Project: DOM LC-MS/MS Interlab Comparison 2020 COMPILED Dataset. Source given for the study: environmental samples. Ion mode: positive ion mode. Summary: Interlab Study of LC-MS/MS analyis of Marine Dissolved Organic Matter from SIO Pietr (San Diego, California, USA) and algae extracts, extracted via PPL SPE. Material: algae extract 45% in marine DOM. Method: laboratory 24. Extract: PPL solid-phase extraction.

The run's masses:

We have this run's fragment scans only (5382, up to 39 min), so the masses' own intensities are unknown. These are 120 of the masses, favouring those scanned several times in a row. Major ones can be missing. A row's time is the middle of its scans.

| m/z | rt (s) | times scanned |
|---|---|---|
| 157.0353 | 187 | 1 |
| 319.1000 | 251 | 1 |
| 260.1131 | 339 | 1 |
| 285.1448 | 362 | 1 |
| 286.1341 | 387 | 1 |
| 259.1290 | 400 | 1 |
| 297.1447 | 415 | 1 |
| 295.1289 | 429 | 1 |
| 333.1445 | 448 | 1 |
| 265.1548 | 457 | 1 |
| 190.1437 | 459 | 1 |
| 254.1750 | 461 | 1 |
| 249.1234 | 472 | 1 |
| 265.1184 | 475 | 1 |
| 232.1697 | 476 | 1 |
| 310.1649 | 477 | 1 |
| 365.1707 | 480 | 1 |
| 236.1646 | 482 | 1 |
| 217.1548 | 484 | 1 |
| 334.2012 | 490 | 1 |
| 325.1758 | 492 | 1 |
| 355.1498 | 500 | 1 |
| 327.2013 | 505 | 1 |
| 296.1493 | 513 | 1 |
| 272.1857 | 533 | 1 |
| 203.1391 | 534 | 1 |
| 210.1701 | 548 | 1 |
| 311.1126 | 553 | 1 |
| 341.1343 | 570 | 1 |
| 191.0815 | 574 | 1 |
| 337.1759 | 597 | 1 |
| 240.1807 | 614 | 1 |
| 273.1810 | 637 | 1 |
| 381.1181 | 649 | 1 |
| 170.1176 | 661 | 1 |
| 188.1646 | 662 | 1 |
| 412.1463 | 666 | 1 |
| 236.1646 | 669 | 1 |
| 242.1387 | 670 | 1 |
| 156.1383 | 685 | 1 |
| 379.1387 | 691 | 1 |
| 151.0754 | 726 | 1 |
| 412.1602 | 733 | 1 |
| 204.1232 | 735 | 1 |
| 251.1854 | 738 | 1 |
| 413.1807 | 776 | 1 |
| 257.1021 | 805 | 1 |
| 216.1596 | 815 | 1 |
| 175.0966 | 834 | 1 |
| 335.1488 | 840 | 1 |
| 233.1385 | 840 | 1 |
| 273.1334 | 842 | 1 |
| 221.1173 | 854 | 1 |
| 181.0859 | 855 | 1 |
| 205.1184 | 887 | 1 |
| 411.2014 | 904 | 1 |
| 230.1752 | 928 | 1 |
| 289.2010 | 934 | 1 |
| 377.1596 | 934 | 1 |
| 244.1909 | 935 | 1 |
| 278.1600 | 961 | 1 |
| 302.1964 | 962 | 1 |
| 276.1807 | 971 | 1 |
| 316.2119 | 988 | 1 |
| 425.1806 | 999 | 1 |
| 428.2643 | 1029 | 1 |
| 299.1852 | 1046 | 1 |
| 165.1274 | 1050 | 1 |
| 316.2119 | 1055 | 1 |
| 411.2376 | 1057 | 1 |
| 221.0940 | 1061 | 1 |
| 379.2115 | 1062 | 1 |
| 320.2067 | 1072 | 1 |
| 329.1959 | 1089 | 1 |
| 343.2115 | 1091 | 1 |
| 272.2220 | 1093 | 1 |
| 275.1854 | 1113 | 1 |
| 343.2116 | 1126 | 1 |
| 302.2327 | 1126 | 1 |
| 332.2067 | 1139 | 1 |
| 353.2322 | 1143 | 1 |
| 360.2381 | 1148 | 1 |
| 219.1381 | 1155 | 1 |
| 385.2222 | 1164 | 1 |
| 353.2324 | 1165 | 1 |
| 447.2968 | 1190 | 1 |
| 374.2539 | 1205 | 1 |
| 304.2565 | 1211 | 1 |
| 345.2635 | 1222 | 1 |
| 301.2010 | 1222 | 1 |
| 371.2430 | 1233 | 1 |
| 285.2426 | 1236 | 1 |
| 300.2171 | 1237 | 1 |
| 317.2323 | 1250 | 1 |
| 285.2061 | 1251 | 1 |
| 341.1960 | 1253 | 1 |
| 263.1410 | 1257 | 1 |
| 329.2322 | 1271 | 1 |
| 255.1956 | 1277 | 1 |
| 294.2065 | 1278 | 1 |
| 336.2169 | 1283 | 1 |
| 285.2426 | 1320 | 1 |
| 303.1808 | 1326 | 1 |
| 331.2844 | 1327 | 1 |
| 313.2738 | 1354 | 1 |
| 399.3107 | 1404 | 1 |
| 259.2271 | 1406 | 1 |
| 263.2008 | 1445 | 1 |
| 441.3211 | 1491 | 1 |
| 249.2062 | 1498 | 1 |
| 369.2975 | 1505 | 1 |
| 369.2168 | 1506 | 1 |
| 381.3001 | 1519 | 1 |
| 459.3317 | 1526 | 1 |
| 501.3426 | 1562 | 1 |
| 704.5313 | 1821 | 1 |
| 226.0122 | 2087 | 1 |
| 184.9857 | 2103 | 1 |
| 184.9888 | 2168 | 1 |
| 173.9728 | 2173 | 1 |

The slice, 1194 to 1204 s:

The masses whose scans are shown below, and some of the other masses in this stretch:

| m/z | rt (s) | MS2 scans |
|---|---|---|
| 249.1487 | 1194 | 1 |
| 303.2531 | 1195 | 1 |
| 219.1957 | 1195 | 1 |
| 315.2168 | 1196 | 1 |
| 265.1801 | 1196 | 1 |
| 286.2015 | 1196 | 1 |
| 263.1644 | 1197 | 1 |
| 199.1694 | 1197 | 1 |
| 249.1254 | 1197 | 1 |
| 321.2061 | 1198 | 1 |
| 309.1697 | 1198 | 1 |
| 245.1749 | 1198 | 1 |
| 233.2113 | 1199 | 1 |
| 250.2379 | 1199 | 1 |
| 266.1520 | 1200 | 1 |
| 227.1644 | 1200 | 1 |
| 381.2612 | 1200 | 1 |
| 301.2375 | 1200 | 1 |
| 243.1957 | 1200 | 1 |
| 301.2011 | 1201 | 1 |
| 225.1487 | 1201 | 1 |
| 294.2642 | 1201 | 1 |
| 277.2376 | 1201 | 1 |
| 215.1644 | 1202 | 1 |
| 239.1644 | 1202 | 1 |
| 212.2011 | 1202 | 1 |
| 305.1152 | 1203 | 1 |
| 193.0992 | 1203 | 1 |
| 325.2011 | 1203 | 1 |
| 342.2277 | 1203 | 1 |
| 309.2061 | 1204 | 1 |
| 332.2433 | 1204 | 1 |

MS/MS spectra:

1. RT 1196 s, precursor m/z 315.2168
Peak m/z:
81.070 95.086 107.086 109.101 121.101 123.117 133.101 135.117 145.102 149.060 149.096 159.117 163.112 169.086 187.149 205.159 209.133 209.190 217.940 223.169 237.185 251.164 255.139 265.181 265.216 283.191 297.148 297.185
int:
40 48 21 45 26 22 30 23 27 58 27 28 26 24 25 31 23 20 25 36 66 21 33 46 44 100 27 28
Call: Neutral losses: CH4O to 283.191. Assigned ions: 283.191 C16H27O4+, 237.185 C15H25O2+, 149.060 C9H9O2+, 95.086 C7H11+. Ion C17H31O5+, likely [M+H]+ of C17H30O5; structure open.

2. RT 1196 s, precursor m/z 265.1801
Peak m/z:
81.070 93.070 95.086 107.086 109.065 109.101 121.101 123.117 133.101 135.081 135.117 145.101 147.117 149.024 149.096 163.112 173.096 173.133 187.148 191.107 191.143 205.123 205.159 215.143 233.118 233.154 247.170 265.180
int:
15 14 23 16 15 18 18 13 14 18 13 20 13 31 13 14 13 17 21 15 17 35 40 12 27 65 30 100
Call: Assigned ions: 247.170 C16H23O2+, 233.154 C15H21O2+, 205.159 C14H21O+, 205.123 C13H17O2+, 187.148 C14H19+, 95.086 C7H11+. The ion is C16H25O3+.

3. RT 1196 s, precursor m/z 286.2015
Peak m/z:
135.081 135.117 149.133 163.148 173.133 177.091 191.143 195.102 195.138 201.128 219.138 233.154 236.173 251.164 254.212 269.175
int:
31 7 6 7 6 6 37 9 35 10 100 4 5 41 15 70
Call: Fragment formulas: 269.175 C15H25O4+, 251.164 C15H23O3+, 219.138 C14H19O2+, 191.143 C13H19O+. The ion is C15H28NO4+.

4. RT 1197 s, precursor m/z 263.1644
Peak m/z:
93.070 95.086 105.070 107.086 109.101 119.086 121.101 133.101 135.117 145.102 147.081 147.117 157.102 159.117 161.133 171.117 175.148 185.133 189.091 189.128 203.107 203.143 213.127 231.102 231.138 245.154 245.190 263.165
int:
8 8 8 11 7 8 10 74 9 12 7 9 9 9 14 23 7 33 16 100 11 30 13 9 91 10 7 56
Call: Assigned product ions: 231.138 C15H19O2+, 203.143 C14H19O+, 189.128 C13H17O+, 185.133 C14H17+, 171.117 C13H15+, 133.101 C10H13+. The ion is C16H23O3+.

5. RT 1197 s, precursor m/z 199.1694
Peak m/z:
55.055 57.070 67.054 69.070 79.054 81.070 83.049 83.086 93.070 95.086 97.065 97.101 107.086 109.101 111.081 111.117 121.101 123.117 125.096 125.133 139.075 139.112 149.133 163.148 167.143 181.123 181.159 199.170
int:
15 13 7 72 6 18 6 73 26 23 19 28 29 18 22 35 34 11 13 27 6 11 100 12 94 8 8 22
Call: Fragment formulas: 167.143 C11H19O+, 149.133 C11H17+. The ion is C12H23O2+.

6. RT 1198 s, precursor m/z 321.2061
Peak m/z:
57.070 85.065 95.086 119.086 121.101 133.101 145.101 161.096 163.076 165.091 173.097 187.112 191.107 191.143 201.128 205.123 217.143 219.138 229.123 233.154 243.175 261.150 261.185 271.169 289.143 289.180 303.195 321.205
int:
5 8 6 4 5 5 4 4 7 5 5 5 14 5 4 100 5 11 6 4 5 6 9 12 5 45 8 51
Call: Assigned ions: 289.180 C18H25O3+, 205.123 C13H17O2+, 191.107 C12H15O2+. The ion is C19H29O4+.

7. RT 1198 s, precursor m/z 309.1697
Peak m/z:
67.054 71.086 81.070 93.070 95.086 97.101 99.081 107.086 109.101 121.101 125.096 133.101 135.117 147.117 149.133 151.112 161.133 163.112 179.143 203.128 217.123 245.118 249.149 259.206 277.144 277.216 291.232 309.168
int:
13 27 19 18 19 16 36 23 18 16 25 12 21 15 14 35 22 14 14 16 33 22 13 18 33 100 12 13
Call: Neutral losses: CH4O to 277.144, C2H4O2 to 249.149, C6H10O4 to 163.112, C6H10O5 to 147.117. Fragment formulas: 277.144 C16H21O4+, 151.112 C10H15O+, 99.081 C6H11O+. Ion C17H25O5+, likely [M+H]+ of C17H24O5; structure open.

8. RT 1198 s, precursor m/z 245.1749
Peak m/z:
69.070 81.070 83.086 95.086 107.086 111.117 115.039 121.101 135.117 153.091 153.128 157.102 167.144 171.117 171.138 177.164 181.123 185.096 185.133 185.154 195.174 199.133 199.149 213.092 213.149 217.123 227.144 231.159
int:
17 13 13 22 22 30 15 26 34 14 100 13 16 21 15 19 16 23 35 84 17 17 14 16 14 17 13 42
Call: Fragments: 231.159 C12H23O4+, 185.154 C11H21O2+, 153.128 C10H17O+, 135.117 C10H15+, 121.101 C9H13+, 111.117 C8H15+. Ion C13H25O4+, likely [M+H]+ of C13H24O4; structure open.

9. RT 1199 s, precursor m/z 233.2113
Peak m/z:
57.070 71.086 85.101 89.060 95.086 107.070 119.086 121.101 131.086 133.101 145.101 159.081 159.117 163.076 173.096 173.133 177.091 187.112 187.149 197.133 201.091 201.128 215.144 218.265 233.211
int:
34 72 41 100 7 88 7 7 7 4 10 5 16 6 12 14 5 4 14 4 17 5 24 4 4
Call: Assigned product ions: 107.070 C4H11O3+, 71.086 C5H11+. Ion C13H29O3+, likely [M+H]+ of C13H28O3; structure open. Class: Organooxygen compounds.
Possible structures for C13H28O3 [M+H]+ (probability):
  33% 2-(2-nonoxyethoxy)ethanol, CCCCCCCCCOCCOCCO
  3% 2-[2-(7-methyloctoxy)ethoxy]ethanol, CC(C)CCCCCCOCCOCCO
  64% something else

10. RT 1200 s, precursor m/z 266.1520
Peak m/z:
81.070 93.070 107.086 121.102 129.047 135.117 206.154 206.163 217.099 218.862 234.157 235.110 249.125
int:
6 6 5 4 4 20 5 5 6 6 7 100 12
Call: Neutral losses: NH3 to 249.125, CH5N to 235.110. Ion formula probably C12H25ClNO3+. Another ion of the same compound would help confirm this.

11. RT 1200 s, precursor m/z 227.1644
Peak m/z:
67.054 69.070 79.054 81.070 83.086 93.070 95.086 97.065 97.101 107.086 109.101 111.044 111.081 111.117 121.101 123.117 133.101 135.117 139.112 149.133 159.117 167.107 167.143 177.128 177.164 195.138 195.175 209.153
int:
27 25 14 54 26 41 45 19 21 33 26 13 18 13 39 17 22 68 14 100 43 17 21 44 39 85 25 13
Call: Assigned ions: 195.138 C12H19O2+, 149.133 C11H17+, 135.117 C10H15+. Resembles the [M+H]+ spectrum of Methyl jasmonate (CCC=CCC1C(=O)CCC1CC(=O)OC, m/z 225.1485); the precursor differs by +H2. Ion C13H23O3+, neutral C13H22O3. The scaffold is a hypothesis.

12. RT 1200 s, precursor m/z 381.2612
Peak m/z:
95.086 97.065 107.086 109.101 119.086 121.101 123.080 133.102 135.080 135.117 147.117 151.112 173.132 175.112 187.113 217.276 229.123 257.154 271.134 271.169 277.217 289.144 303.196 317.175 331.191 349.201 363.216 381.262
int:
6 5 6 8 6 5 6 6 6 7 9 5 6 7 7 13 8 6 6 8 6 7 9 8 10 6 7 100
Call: Ion formula probably C20H38NaO5+. Another ion of the same compound would help confirm this.

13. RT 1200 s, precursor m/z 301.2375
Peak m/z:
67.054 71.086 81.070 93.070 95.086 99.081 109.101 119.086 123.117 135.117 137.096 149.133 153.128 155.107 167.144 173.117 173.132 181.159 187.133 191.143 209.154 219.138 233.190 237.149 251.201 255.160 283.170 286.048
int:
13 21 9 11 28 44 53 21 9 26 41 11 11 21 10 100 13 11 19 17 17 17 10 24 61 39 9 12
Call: Peaks explained: 251.201 C16H27O2+, 173.117 C9H17O3+, 109.101 C8H13+. Ion C17H33O4+, likely [M+H]+ of C17H32O4; structure open.

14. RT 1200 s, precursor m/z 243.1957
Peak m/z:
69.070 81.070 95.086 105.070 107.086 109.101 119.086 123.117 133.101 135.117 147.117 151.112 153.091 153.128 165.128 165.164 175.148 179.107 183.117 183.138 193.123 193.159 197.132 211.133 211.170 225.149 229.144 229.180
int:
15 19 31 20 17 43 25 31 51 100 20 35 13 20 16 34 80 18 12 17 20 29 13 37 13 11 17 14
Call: Neutral losses: CH4O to 211.170. Fragments: 175.148 C13H19+, 133.101 C10H13+. Ion C14H27O3+, likely [M+H]+ of C14H26O3; structure open.

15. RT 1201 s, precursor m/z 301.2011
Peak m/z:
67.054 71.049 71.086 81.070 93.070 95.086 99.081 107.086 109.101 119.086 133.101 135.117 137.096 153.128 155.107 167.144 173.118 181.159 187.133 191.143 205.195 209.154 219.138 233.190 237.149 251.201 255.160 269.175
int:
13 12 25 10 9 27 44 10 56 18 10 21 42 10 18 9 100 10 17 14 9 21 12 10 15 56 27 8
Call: Peaks explained: 173.118 C9H17O3+, 109.101 C8H13+. Ion C16H29O5+, likely [M+H]+ of C16H28O5; structure open.

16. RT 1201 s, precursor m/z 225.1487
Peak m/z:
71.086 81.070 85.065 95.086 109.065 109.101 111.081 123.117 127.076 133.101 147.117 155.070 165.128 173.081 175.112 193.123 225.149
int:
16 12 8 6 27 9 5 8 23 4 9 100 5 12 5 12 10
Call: Fragments: 155.070 C8H11O3+, 109.065 C7H9O+. The ion is C13H21O3+.

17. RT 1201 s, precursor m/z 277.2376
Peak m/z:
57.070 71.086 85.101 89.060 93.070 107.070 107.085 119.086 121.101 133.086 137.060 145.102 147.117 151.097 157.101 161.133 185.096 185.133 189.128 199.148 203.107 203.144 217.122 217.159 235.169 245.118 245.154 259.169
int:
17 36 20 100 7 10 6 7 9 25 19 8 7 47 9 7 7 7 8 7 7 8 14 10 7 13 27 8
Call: Fragment formulas: 151.097 C6H15O4+, 71.086 C5H11+. Tentatively 2-[2-(2-nonoxyethoxy)ethoxy]ethanol, CCCCCCCCCOCCOCCOCCO or a related isomer (C15H32O4, [M+H]+).
Possible structures for C15H32O4 [M+H]+ (probability):
  25% 2-[2-(2-nonoxyethoxy)ethoxy]ethanol, CCCCCCCCCOCCOCCOCCO
  75% something else

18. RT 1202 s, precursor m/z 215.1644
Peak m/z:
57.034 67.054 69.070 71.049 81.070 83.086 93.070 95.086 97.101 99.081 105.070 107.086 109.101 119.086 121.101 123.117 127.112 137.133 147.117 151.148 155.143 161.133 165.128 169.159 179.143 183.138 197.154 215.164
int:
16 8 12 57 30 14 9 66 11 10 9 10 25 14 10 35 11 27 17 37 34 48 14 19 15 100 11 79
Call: Fragment formulas: 183.138 C11H19O2+, 161.133 C12H17+, 151.148 C11H19+, 123.117 C9H15+, 95.086 C7H11+, 71.049 C4H7O+. The ion is C12H23O3+.

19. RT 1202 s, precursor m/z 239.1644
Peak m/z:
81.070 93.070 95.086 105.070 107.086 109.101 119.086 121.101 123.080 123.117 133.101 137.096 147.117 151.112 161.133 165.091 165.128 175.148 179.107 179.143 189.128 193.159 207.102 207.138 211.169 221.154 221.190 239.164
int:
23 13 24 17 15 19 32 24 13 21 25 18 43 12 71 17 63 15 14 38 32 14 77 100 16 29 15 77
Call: Assigned product ions: 207.138 C13H19O2+, 165.128 C11H17O+, 161.133 C12H17+. The ion is C14H23O3+.

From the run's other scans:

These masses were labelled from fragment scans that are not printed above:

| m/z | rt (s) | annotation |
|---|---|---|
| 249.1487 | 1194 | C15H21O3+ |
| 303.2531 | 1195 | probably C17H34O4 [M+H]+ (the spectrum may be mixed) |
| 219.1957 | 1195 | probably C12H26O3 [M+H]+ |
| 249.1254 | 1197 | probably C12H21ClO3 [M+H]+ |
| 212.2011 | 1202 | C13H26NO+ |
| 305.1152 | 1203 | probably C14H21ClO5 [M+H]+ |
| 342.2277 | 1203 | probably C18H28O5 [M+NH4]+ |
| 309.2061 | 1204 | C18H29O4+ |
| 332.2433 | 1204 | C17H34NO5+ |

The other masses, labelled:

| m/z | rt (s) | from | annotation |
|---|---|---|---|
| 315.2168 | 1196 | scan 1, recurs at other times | probably C17H30O5 [M+H]+ (perhaps background, or a peak's tail) |
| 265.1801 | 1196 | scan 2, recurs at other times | C16H25O3+ (perhaps background, or a peak's tail) |
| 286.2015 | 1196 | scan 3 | C15H28NO4+ |
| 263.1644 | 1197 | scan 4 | C16H23O3+ |
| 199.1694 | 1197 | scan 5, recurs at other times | C12H23O2+ (perhaps background, or a peak's tail) |
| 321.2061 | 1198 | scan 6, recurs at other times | C19H29O4+ (perhaps background, or a peak's tail) |
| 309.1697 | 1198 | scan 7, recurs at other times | probably C17H24O5 [M+H]+ (perhaps background, or a peak's tail) |
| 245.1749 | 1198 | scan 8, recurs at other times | probably C13H24O4 [M+H]+ (perhaps background, or a peak's tail) |
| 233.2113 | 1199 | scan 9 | probably C13H28O3 [M+H]+ |
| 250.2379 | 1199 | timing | probably [M+NH4]+ of the molecule that gives 233.2113 (C13H28O3) |
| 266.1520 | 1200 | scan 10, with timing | probably [M+NH4]+ of the molecule that gives 249.1254 (C12H21ClO3) |
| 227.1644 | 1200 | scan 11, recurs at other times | probably C13H22O3 [M+H]+ (perhaps background, or a peak's tail) |
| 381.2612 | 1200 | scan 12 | tentatively C20H38NaO5+ |
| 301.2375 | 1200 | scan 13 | probably C17H32O4 [M+H]+ |
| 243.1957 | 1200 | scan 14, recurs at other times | probably C14H26O3 [M+H]+ (perhaps background, or a peak's tail) |
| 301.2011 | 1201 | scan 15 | probably C16H28O5 [M+H]+ |
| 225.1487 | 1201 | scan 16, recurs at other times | C13H21O3+ (perhaps background, or a peak's tail) |
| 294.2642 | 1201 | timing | probably [M+NH4]+ of the molecule that gives 277.2376 (tentatively 2-[2-(2-nonoxyethoxy)ethoxy]ethanol or an isomer), usually a lab contaminant |
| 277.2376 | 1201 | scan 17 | tentatively 2-[2-(2-nonoxyethoxy)ethoxy]ethanol or an isomer, C15H32O4 [M+H]+, usually a lab contaminant |
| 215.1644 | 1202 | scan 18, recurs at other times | C12H23O3+ (perhaps background, or a peak's tail) |
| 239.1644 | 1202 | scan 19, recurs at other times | C14H23O3+ (perhaps background, or a peak's tail) |
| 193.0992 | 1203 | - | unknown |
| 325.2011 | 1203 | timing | probably [M+H]+ of the molecule that gives 342.2277 (C18H28O5) |

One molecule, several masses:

- At 1197 s, 2 masses probably come from one molecule, C12H21ClO3: 249.1254 [M+H]+ and 266.1520 [M+NH4]+.
- At 1199 s, 2 masses probably come from one molecule, C13H28O3: 233.2113 [M+H]+ and 250.2379 [M+NH4]+.
- At 1201 s, 2 masses probably come from one molecule, tentatively 2-[2-(2-nonoxyethoxy)ethoxy]ethanol or an isomer (C15H32O4), usually a lab contaminant: 277.2376 [M+H]+ and 294.2642 [M+NH4]+.
- At 1203 s, 2 masses probably come from one molecule, C18H28O5: 342.2277 [M+NH4]+ and 325.2011 [M+H]+.